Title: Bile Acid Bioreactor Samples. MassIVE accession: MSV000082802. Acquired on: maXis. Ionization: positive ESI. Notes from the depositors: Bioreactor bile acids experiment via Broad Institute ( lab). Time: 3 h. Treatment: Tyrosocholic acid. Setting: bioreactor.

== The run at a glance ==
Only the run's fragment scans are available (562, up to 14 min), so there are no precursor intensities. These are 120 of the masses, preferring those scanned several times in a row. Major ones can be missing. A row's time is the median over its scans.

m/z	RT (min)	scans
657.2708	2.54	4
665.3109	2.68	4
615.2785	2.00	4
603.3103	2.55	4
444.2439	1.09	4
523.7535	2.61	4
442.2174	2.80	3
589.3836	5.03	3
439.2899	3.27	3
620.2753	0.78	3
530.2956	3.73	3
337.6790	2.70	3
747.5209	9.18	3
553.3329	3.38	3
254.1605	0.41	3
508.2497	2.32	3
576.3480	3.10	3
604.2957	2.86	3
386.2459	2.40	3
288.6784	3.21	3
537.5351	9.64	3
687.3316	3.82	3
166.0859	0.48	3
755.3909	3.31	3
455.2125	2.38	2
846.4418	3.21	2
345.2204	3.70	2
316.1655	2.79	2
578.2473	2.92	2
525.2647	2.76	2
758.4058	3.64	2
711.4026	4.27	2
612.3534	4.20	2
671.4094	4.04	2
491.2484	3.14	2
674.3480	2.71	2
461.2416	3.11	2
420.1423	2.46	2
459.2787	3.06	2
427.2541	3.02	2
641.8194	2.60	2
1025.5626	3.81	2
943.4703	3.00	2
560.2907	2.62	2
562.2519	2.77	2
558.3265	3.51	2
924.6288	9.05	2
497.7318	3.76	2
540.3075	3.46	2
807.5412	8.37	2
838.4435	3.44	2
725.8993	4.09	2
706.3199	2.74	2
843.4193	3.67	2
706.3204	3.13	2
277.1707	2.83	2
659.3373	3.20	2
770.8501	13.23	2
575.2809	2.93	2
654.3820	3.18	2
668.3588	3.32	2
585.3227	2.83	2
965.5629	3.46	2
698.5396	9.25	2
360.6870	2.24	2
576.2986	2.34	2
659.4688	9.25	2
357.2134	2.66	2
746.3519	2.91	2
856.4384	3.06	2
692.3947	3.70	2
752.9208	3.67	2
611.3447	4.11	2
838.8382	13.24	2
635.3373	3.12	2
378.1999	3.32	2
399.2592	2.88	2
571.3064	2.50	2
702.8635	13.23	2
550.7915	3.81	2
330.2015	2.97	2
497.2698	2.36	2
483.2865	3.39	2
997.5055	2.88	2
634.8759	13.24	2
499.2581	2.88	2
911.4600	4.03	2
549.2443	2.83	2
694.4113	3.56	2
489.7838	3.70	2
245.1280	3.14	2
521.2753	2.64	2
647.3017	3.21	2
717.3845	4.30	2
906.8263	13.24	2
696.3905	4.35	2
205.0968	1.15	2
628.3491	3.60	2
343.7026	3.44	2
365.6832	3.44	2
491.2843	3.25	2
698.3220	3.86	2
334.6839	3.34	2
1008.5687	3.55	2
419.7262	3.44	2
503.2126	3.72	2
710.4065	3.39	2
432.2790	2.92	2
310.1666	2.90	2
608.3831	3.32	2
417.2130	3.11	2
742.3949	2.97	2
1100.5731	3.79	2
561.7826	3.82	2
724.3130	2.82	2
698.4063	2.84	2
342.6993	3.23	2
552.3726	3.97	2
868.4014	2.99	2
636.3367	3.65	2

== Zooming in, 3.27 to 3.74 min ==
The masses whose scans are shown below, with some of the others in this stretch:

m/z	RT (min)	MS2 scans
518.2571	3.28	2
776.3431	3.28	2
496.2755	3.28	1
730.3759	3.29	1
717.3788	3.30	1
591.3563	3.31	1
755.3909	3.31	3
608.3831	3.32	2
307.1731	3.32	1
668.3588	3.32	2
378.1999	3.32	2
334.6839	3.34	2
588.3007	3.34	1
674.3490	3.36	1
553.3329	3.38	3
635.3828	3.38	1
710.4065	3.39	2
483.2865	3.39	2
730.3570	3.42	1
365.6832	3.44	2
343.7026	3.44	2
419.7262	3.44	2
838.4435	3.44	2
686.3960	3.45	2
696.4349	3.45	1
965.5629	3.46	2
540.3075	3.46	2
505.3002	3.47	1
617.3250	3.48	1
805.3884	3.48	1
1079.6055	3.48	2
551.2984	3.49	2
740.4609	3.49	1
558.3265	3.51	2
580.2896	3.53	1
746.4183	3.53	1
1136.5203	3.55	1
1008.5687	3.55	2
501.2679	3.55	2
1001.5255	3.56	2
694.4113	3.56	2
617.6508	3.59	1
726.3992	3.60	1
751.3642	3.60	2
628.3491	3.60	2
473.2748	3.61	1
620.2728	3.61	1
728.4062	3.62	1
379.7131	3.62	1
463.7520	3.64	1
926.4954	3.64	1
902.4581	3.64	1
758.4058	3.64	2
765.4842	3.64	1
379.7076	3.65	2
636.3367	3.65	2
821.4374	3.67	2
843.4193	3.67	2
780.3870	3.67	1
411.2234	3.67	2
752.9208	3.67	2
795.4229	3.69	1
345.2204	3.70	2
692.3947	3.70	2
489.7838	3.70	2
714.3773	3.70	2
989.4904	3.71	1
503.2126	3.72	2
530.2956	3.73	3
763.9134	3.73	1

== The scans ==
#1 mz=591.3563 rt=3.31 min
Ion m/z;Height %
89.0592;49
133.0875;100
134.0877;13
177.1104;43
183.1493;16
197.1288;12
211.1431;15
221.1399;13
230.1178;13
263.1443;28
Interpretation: [M+H]+ of C26H54O14, probably HO-PEG13-OH, OCCOCCOCCOCCOCCOCCOCCOCCOCCOCCOCCOCCOCCO. Class: Organooxygen compounds.
Annotated peaks:
- 89.0592 = C4H9O2+
- 133.0875 = C6H13O3+
- 177.1104 = C8H17O4+
- 221.1399 = C10H21O5+
- 263.1443 = C19H19O+
Possible structures for C26H54O14 [M+H]+ (probability):
- HO-PEG13-OH, OCCOCCOCCOCCOCCOCCOCCOCCOCCOCCOCCOCCOCCO 85%
- something else 15%

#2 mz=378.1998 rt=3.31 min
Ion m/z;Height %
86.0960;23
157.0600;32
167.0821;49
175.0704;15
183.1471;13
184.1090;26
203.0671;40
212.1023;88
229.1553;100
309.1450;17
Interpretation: Probably not a sample metabolite as such: magnesium adduct ion, MgC18H30N2O5+.

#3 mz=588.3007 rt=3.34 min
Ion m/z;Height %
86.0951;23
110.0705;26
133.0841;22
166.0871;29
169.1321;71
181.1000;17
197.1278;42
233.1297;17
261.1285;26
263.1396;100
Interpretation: Tentatively CC(C)C(NC(=O)C1CCCN1)C(=O)NC(CCC(=O)O)C(=O)N1CCCC1C(=O)NC(Cc1ccccc1)C(=O)O or a related isomer (C29H41N5O8, [M+H]+). A better scan would help confirm this.
Annotated peaks:
- 86.0951 = C5H12N+
- 110.0705 = C5H8N3+
- 166.0871 = C9H12NO2+
- 181.1000 = C14H13+
- 197.1278 = C10H17N2O2+
- 261.1285 = C19H17O+
- 263.1396 = C14H19N2O3+

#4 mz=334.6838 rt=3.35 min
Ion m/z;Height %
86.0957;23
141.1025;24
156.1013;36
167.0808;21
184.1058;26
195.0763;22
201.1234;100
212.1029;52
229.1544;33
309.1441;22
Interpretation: Fragments with one fitting formula: 86.0957 C5H12N+.

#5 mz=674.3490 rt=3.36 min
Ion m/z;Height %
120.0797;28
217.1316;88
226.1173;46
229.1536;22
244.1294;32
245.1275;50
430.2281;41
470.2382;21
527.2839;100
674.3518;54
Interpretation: Tentatively CC(C)C(NC(=O)C(CO)NC(=O)C(CCC(N)=O)NC(=O)C1CCCN1C(=O)C1CCCN1C(=O)C(N)Cc1ccccc1)C(=O)O or a related isomer (C32H47N7O9, [M+H]+). Class: Polypeptides. A better scan would help confirm this.
Annotated peaks:
- 120.0797 = C8H10N+
- 226.1173 = C10H16N3O3+
- 229.1536 = C11H21N2O3+
- 245.1275 = C14H17N2O2+
- 674.3518 = C32H48N7O9+ (precursor)

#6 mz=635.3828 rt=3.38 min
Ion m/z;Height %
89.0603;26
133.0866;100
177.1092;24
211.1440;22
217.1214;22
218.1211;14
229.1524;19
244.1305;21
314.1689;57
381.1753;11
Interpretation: [M+H]+ of C28H58O15, probably HO-PEG14-OH, OCCOCCOCCOCCOCCOCCOCCOCCOCCOCCOCCOCCOCCOCCO. A better scan would help confirm this.
Annotated peaks:
- 89.0603 = C4H9O2+
- 133.0866 = C6H13O3+
- 217.1214 = C14H17O2+
Possible structures for C28H58O15 [M+H]+ (probability):
- HO-PEG14-OH, OCCOCCOCCOCCOCCOCCOCCOCCOCCOCCOCCOCCOCCOCCO 79%
- something else 21%

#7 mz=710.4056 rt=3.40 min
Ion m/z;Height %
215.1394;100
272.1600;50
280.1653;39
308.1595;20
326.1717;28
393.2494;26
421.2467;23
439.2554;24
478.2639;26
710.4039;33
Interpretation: Tentatively CC(C)CC(NC(=O)C(NC(=O)C1CCCN1C(=O)C(N)CCC(=O)O)C(C)C)C(=O)NCC(=O)N1CCCC1C(=O)NC(C(=O)O)C(C)C or a related isomer (C33H55N7O10, [M+H]+).
Annotated peaks:
- 215.1394 = C10H19N2O3+
- 280.1653 = C14H22N3O3+
- 710.4039 = C33H56N7O10+ (precursor)

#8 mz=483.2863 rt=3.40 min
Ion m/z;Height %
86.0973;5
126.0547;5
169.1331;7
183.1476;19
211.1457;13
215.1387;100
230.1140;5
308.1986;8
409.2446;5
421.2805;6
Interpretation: Fragments with one fitting formula: 86.0973 C5H12N+. Formula candidates: C28H39N2O5+ 0.21.

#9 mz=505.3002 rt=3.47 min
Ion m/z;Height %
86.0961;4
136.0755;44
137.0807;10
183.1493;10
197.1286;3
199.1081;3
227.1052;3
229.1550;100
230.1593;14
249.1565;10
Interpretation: Tentatively CCC(C)C(NC(=O)C1CCCN1C(=O)C(NC(=O)C(N)Cc1ccc(O)cc1)C(C)CC)C(=O)O or a related isomer (C26H40N4O6, [M+H]+).
Annotated peaks:
- 136.0755 = C8H10NO+
- 183.1493 = C10H19N2O+
- 229.1550 = C11H21N2O3+
- 249.1565 = C9H21N4O4+
Possible structures for C26H40N4O6 [M+H]+ (probability):
- CCC(C)C(NC(=O)C1CCCN1C(=O)C(NC(=O)C(N)Cc1ccc(O)cc1)C(C)CC)C(=O)O 38%
- CCC(C)C(NC(=O)C1CCCN1C(=O)C(CC(C)C)NC(=O)C(N)Cc1ccc(O)cc1)C(=O)O (in silico) 3%
- CCC(C)C(NC(=O)C(N)Cc1ccc(O)cc1)C(=O)N1CCCC1C(=O)NC(CC(C)C)C(=O)O (in silico) 3%
- something else 56%

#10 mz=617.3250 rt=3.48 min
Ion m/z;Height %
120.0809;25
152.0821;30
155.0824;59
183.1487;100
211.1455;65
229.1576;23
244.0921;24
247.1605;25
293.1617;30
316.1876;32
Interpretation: Best ion formula, uncertain: C30H45N6O8+.
Annotated peaks:
- 120.0809 = C8H10N+
- 152.0821 = C7H10N3O+
- 155.0824 = C7H11N2O2+
- 183.1487 = C10H19N2O+
- 229.1576 = C16H21O+
- 244.0921 = C9H14N3O5+

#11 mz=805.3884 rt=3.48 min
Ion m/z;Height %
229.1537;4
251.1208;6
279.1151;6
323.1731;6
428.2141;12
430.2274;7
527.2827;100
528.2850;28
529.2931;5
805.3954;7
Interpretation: Ion C37H57N8O10S+, likely [M+H]+ of C37H56N8O10S; structure open.
Possible structures for C37H56N8O10S [M+H]+ (probability):
- CSCCC(N)C(=O)NC(Cc1ccccc1)C(=O)N1CCCC1C(=O)N1CCCC1C(=O)NC(CCC(N)=O)C(=O)NC(CO)C(=O)NC(C(=O)O)C(C)C (in silico) 21%
- something else 79%

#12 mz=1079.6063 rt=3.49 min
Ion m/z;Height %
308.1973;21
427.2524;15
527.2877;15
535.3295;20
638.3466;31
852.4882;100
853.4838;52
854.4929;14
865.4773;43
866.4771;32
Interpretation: Best ion formula, uncertain: C49H83N12O15+. A better scan would help confirm this.

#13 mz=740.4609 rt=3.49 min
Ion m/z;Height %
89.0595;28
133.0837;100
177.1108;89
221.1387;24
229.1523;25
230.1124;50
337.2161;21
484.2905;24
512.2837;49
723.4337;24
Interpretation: Best ion formula, uncertain: C32H70NO17+.
Annotated peaks:
- 89.0595 = C4H9O2+
- 177.1108 = C8H17O4+
- 221.1387 = C10H21O5+
- 337.2161 = C23H29O2+
- 723.4337 = C32H67O17+ (NH3 lost)

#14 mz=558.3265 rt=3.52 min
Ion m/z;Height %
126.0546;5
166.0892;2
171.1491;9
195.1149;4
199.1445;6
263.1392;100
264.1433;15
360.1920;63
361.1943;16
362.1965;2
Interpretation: [M+H]+ of C29H43N5O6; probably CC(C)C(N)C(=O)NC(C(=O)N1CCCC1C(=O)N1CCCC1C(=O)NC(Cc1ccccc1)C(=O)O)C(C)C or a near isomer. Class: Polypeptides.
Annotated peaks:
- 126.0546 = C6H8NO2+
- 171.1491 = C9H19N2O+
- 199.1445 = C10H19N2O2+
- 263.1392 = C14H19N2O3+
- 360.1920 = C19H26N3O4+

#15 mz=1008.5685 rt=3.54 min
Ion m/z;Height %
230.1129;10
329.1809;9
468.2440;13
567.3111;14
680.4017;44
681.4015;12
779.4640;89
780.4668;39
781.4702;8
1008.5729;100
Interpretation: Tentatively CCC(C)C(NC(=O)C(CCC(=O)O)NC(=O)C(CC(C)C)NC(=O)C(CCC(N)=O)NC(=O)C1CCCN1C(=O)C(N)C(C)C)C(=O)NC(C(=O)N1CCCC1C(=O)NC(CC(N)=O)C(=O)O)C(C)C or a related isomer (C46H77N11O14, [M+H]+).

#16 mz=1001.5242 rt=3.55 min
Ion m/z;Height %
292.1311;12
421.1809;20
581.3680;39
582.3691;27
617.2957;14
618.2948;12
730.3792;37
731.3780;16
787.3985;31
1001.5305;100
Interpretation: Ion C47H73N10O14+, likely [M+H]+ of C47H72N10O14; structure open. A better scan would help confirm this.
Possible structures for C47H72N10O14 [M+H]+ (probability):
- CC(C)CC(NC(=O)C(NC(=O)C1CCCN1C(=O)C(CCC(=O)O)NC(=O)C(CCC(N)=O)NC(=O)C(N)Cc1ccc(O)cc1)C(C)C)C(=O)NCC(=O)N1CCCC1C(=O)NC(C(=O)O)C(C)C 31%
- something else 69%

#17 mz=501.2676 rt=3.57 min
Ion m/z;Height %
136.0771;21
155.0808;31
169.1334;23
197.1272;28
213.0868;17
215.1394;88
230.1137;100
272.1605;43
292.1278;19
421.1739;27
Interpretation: Best ion formula, uncertain: C21H37N6O8+. This spectrum alone may not be enough to confirm it.
Annotated peaks:
- 136.0771 = C8H10NO+
- 155.0808 = C7H11N2O2+
- 169.1334 = C9H17N2O+
- 197.1272 = C10H17N2O2+
- 215.1394 = C10H19N2O3+
- 230.1137 = C9H16N3O4+
- 272.1605 = C12H22N3O4+

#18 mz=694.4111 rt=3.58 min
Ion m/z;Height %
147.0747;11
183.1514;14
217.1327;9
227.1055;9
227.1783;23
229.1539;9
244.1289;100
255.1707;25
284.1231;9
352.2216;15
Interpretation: Ion C33H56N7O9+, likely [M+H]+ of C33H55N7O9; structure open.
Annotated peaks:
- 217.1327 = C13H17N2O+
- 227.1783 = C17H23+
- 229.1539 = C11H21N2O3+
- 255.1707 = C13H23N2O3+

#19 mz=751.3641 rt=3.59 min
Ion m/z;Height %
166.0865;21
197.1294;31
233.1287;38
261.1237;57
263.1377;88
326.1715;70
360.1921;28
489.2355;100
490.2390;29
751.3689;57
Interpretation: [M+H]+ of C38H50N6O10; probably CC(C)C(NC(=O)C1CCCN1C(=O)C(N)Cc1ccc(O)cc1)C(=O)NC(CCC(=O)O)C(=O)N1CCCC1C(=O)NC(Cc1ccccc1)C(=O)O or a near isomer. Class: Carboxylic acids and derivatives.
Annotated peaks:
- 166.0865 = C9H12NO2+
- 197.1294 = C10H17N2O2+
- 233.1287 = C13H17N2O2+
- 261.1237 = C14H17N2O3+
- 751.3689 = C38H51N6O10+ (precursor)

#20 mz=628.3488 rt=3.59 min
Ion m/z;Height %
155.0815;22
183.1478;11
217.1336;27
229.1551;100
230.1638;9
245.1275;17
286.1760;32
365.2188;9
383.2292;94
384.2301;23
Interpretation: Best ion formula, uncertain: C32H47N6O7+. The selected precursor is its M+1 isotope peak.

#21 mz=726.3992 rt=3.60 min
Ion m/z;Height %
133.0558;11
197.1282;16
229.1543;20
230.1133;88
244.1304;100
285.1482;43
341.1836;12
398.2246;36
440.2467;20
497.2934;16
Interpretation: Best ion formula, uncertain: C33H56N7O11+.
Annotated peaks:
- 197.1282 = C10H17N2O2+
- 229.1543 = C11H21N2O3+

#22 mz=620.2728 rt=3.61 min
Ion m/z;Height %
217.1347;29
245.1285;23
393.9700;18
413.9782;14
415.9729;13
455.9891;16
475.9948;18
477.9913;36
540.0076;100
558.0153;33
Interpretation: Ion C29H42N5O8S+, likely [M+H]+ of C29H41N5O8S; structure open. Much of the strong signal is not assigned to this ion.

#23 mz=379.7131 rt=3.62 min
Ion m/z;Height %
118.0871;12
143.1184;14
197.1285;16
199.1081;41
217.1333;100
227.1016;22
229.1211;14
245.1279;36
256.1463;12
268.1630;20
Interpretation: Fragments with one fitting formula: 118.0871 C5H12NO2+.

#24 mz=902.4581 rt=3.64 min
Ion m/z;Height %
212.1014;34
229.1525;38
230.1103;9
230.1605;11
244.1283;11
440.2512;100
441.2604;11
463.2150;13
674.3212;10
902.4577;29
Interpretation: Ion C42H64N9O13+, likely [M+H]+ of C42H63N9O13; structure open. A better scan would help confirm this.
Annotated peaks:
- 230.1605 = C9H20N5O2+
- 902.4577 = C42H64N9O13+ (precursor)
Possible structures for C42H63N9O13 [M+H]+ (probability):
- CCC(C)C(NC(=O)C1CCCN1C(=O)C(CC(N)=O)NC(=O)C1CCCN1C(=O)C(NC(=O)C(CC(=O)O)NC(=O)C(CO)NC(=O)C(N)Cc1ccccc1)C(C)CC)C(=O)O 22%
- something else 78%

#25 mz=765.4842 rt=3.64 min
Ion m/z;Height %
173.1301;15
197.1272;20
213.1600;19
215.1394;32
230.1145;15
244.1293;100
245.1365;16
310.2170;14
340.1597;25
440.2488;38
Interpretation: Ion C37H65N8O9+, likely [M+H]+ of C37H64N8O9; structure open.
Annotated peaks:
- 173.1301 = C8H17N2O2+
- 213.1600 = C11H21N2O2+
- 215.1394 = C10H19N2O3+

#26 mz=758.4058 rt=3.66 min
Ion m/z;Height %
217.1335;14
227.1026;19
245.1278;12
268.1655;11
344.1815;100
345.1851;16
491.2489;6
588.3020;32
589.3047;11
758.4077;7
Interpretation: Ion C37H56N7O10+, likely [M+H]+ of C37H55N7O10; structure open. Class: Carboxylic acids and derivatives.
Annotated peaks:
- 217.1335 = C13H17N2O+
- 245.1278 = C14H17N2O2+
- 268.1655 = C13H22N3O3+
- 758.4077 = C37H56N7O10+ (precursor)
Possible structures for C37H55N7O10 [M+H]+ (probability):
- CC(NC(=O)C(N)C(C)C)C(=O)N1CCCC1C(=O)NC(Cc1ccccc1)C(=O)N1CCCC1C(=O)NC(CCC(=O)O)C(=O)NC(C(=O)O)C(C)C (in silico) 22%
- something else 78%

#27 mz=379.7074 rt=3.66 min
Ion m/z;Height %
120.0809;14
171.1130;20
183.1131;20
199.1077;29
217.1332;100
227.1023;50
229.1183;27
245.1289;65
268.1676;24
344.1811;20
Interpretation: No confident match or formula.

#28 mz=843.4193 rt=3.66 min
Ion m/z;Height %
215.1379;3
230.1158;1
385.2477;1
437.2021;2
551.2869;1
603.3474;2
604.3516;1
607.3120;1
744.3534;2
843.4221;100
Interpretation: Ion C38H60N8NaO12+, likely [M+Na]+ of C38H60N8O12; structure open. This ion alone may not settle the call.

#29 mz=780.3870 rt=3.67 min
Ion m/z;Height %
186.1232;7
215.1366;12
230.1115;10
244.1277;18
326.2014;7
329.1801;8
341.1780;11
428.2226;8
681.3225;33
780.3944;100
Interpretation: Comes out with scan 26, and the two masses fit one molecule, C37H55N7O10, as [M+H]+ there and [M+Na]+ here. That would make the ion C37H55N7NaO10+.

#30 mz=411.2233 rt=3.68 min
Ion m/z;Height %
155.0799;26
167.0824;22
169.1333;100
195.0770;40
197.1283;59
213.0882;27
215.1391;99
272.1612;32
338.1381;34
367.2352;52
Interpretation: Mass differences fit CO2 to 367.2352.

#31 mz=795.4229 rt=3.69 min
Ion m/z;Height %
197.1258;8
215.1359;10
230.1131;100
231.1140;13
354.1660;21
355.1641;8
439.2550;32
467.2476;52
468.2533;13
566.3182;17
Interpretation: Ion C36H59N8O12+, likely [M+H]+ of C36H58N8O12; structure open.
Possible structures for C36H58N8O12 [M+H]+ (probability):
- CCC(C)C(NC(=O)C(CCC(=O)O)NC(=O)C(CC(C)C)NC(=O)C1CCC(=O)N1)C(=O)NC(C(=O)N1CCCC1C(=O)NC(CC(N)=O)C(=O)O)C(C)C (in silico) 8%
- CCC(C)C(NC(=O)C1CCC(=O)N1)C(=O)NC(CCC(=O)O)C(=O)NC(C(=O)NC(C(=O)N1CCCC1C(=O)NC(CC(N)=O)C(=O)O)C(C)C)C(C)CC (in silico) 3%
- something else 89%

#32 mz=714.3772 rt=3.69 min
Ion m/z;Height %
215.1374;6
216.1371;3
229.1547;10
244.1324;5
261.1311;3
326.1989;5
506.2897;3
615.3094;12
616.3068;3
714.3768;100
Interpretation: Unassigned.

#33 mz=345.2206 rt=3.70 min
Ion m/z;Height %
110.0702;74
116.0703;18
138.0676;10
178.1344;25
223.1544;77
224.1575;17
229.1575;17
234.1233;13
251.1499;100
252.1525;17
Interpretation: Probably not a sample metabolite as such: magnesium adduct ion, MgC13H34N2O5Na+.

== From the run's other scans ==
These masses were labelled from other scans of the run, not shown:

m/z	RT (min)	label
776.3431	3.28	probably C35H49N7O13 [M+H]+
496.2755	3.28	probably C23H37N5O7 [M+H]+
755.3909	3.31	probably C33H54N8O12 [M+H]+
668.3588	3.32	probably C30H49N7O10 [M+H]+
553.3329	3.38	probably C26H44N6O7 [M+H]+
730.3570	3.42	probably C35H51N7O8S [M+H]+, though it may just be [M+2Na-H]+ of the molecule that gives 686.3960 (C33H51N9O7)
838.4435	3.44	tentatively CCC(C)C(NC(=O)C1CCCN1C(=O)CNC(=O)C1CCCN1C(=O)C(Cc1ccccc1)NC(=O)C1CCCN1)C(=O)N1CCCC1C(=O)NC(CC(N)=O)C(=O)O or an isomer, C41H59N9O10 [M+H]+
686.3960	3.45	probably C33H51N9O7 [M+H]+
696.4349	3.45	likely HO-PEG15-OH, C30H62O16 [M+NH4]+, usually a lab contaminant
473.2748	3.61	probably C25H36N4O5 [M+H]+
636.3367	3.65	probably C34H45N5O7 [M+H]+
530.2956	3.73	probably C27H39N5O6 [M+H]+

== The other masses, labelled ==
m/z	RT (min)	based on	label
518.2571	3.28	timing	probably [M+Na]+ of the molecule that gives 496.2755 (C23H37N5O7)
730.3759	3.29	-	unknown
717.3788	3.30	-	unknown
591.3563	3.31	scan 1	likely HO-PEG13-OH, C26H54O14 [M+H]+, usually a lab contaminant
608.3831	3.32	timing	probably [M+NH4]+ of the molecule that gives 591.3563 (likely HO-PEG13-OH), usually a lab contaminant
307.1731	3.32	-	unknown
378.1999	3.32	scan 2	probably a magnesium adduct ion
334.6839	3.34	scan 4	unknown
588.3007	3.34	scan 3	tentatively CC(C)C(NC(=O)C1CCCN1)C(=O)NC(CCC(=O)O)C(=O)N1CCCC1C(=O)NC(Cc1ccccc1)C(=O)O or an isomer, C29H41N5O8 [M+H]+
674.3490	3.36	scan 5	tentatively CC(C)C(NC(=O)C(CO)NC(=O)C(CCC(N)=O)NC(=O)C1CCCN1C(=O)C1CCCN1C(=O)C(N)Cc1ccccc1)C(=O)O or an isomer, C32H47N7O9 [M+H]+
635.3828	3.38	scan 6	likely HO-PEG14-OH, C28H58O15 [M+H]+, usually a lab contaminant
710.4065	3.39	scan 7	tentatively CC(C)CC(NC(=O)C(NC(=O)C1CCCN1C(=O)C(N)CCC(=O)O)C(C)C)C(=O)NCC(=O)N1CCCC1C(=O)NC(C(=O)O)C(C)C or an isomer, C33H55N7O10 [M+H]+
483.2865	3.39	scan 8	unknown
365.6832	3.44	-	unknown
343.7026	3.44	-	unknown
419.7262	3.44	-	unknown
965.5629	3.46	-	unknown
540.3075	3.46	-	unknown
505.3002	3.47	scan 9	tentatively CCC(C)C(NC(=O)C1CCCN1C(=O)C(NC(=O)C(N)Cc1ccc(O)cc1)C(C)CC)C(=O)O or an isomer, C26H40N4O6 [M+H]+
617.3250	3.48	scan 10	tentatively C30H45N6O8+
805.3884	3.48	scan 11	probably C37H56N8O10S [M+H]+
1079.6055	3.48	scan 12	tentatively C49H83N12O15+
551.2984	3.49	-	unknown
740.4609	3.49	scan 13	tentatively C32H70NO17+
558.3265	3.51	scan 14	likely CC(C)C(N)C(=O)NC(C(=O)N1CCCC1C(=O)N1CCCC1C(=O)NC(Cc1ccccc1)C(=O)O)C(C)C or an isomer, C29H43N5O6 [M+H]+
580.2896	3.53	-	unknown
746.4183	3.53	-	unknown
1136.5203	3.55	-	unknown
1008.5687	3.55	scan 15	tentatively CCC(C)C(NC(=O)C(CCC(=O)O)NC(=O)C(CC(C)C)NC(=O)C(CCC(N)=O)NC(=O)C1CCCN1C(=O)C(N)C(C)C)C(=O)NC(C(=O)N1CCCC1C(=O)NC(CC(N)=O)C(=O)O)C(C)C or an isomer, C46H77N11O14 [M+H]+
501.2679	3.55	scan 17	tentatively C21H37N6O8+
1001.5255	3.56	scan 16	probably C47H72N10O14 [M+H]+
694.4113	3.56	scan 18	probably C33H55N7O9 [M+H]+
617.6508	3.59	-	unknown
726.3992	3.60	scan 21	tentatively C33H56N7O11+
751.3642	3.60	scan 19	likely CC(C)C(NC(=O)C1CCCN1C(=O)C(N)Cc1ccc(O)cc1)C(=O)NC(CCC(=O)O)C(=O)N1CCCC1C(=O)NC(Cc1ccccc1)C(=O)O or an isomer, C38H50N6O10 [M+H]+
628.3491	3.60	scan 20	perhaps an isotope peak of C32H47N6O7+
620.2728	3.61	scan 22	probably C29H41N5O8S [M+H]+ (the spectrum may be mixed)
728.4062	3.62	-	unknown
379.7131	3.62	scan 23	unknown
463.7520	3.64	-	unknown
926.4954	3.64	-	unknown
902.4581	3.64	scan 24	probably C42H63N9O13 [M+H]+
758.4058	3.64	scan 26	probably C37H55N7O10 [M+H]+
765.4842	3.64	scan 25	probably C37H64N8O9 [M+H]+
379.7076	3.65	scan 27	unknown
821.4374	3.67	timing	probably [M+H]+ of the molecule that gives 843.4193 (C38H60N8O12)
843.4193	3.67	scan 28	probably C38H60N8O12 [M+Na]+
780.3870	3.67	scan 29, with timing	probably [M+Na]+ of the molecule that gives 758.4058 (C37H55N7O10)
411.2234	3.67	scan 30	unknown
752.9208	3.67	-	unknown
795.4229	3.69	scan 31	probably C36H58N8O12 [M+H]+
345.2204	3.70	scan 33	probably a magnesium adduct ion
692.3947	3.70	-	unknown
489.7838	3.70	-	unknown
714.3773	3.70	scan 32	unknown
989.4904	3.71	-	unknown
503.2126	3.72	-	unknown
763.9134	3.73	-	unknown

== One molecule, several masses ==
- At 3.28 min, 2 masses probably come from one molecule, C23H37N5O7: 496.2755 [M+H]+ and 518.2571 [M+Na]+.
- At 3.31 min, 2 masses probably come from one molecule, likely HO-PEG13-OH (C26H54O14), usually a lab contaminant: 591.3563 [M+H]+ and 608.3831 [M+NH4]+.
- At 3.64 min, 2 masses probably come from one molecule, C37H55N7O10: 758.4058 [M+H]+ and 780.3870 [M+Na]+.
- At 3.67 min, 2 masses probably come from one molecule, C38H60N8O12: 843.4193 [M+Na]+ and 821.4374 [M+H]+.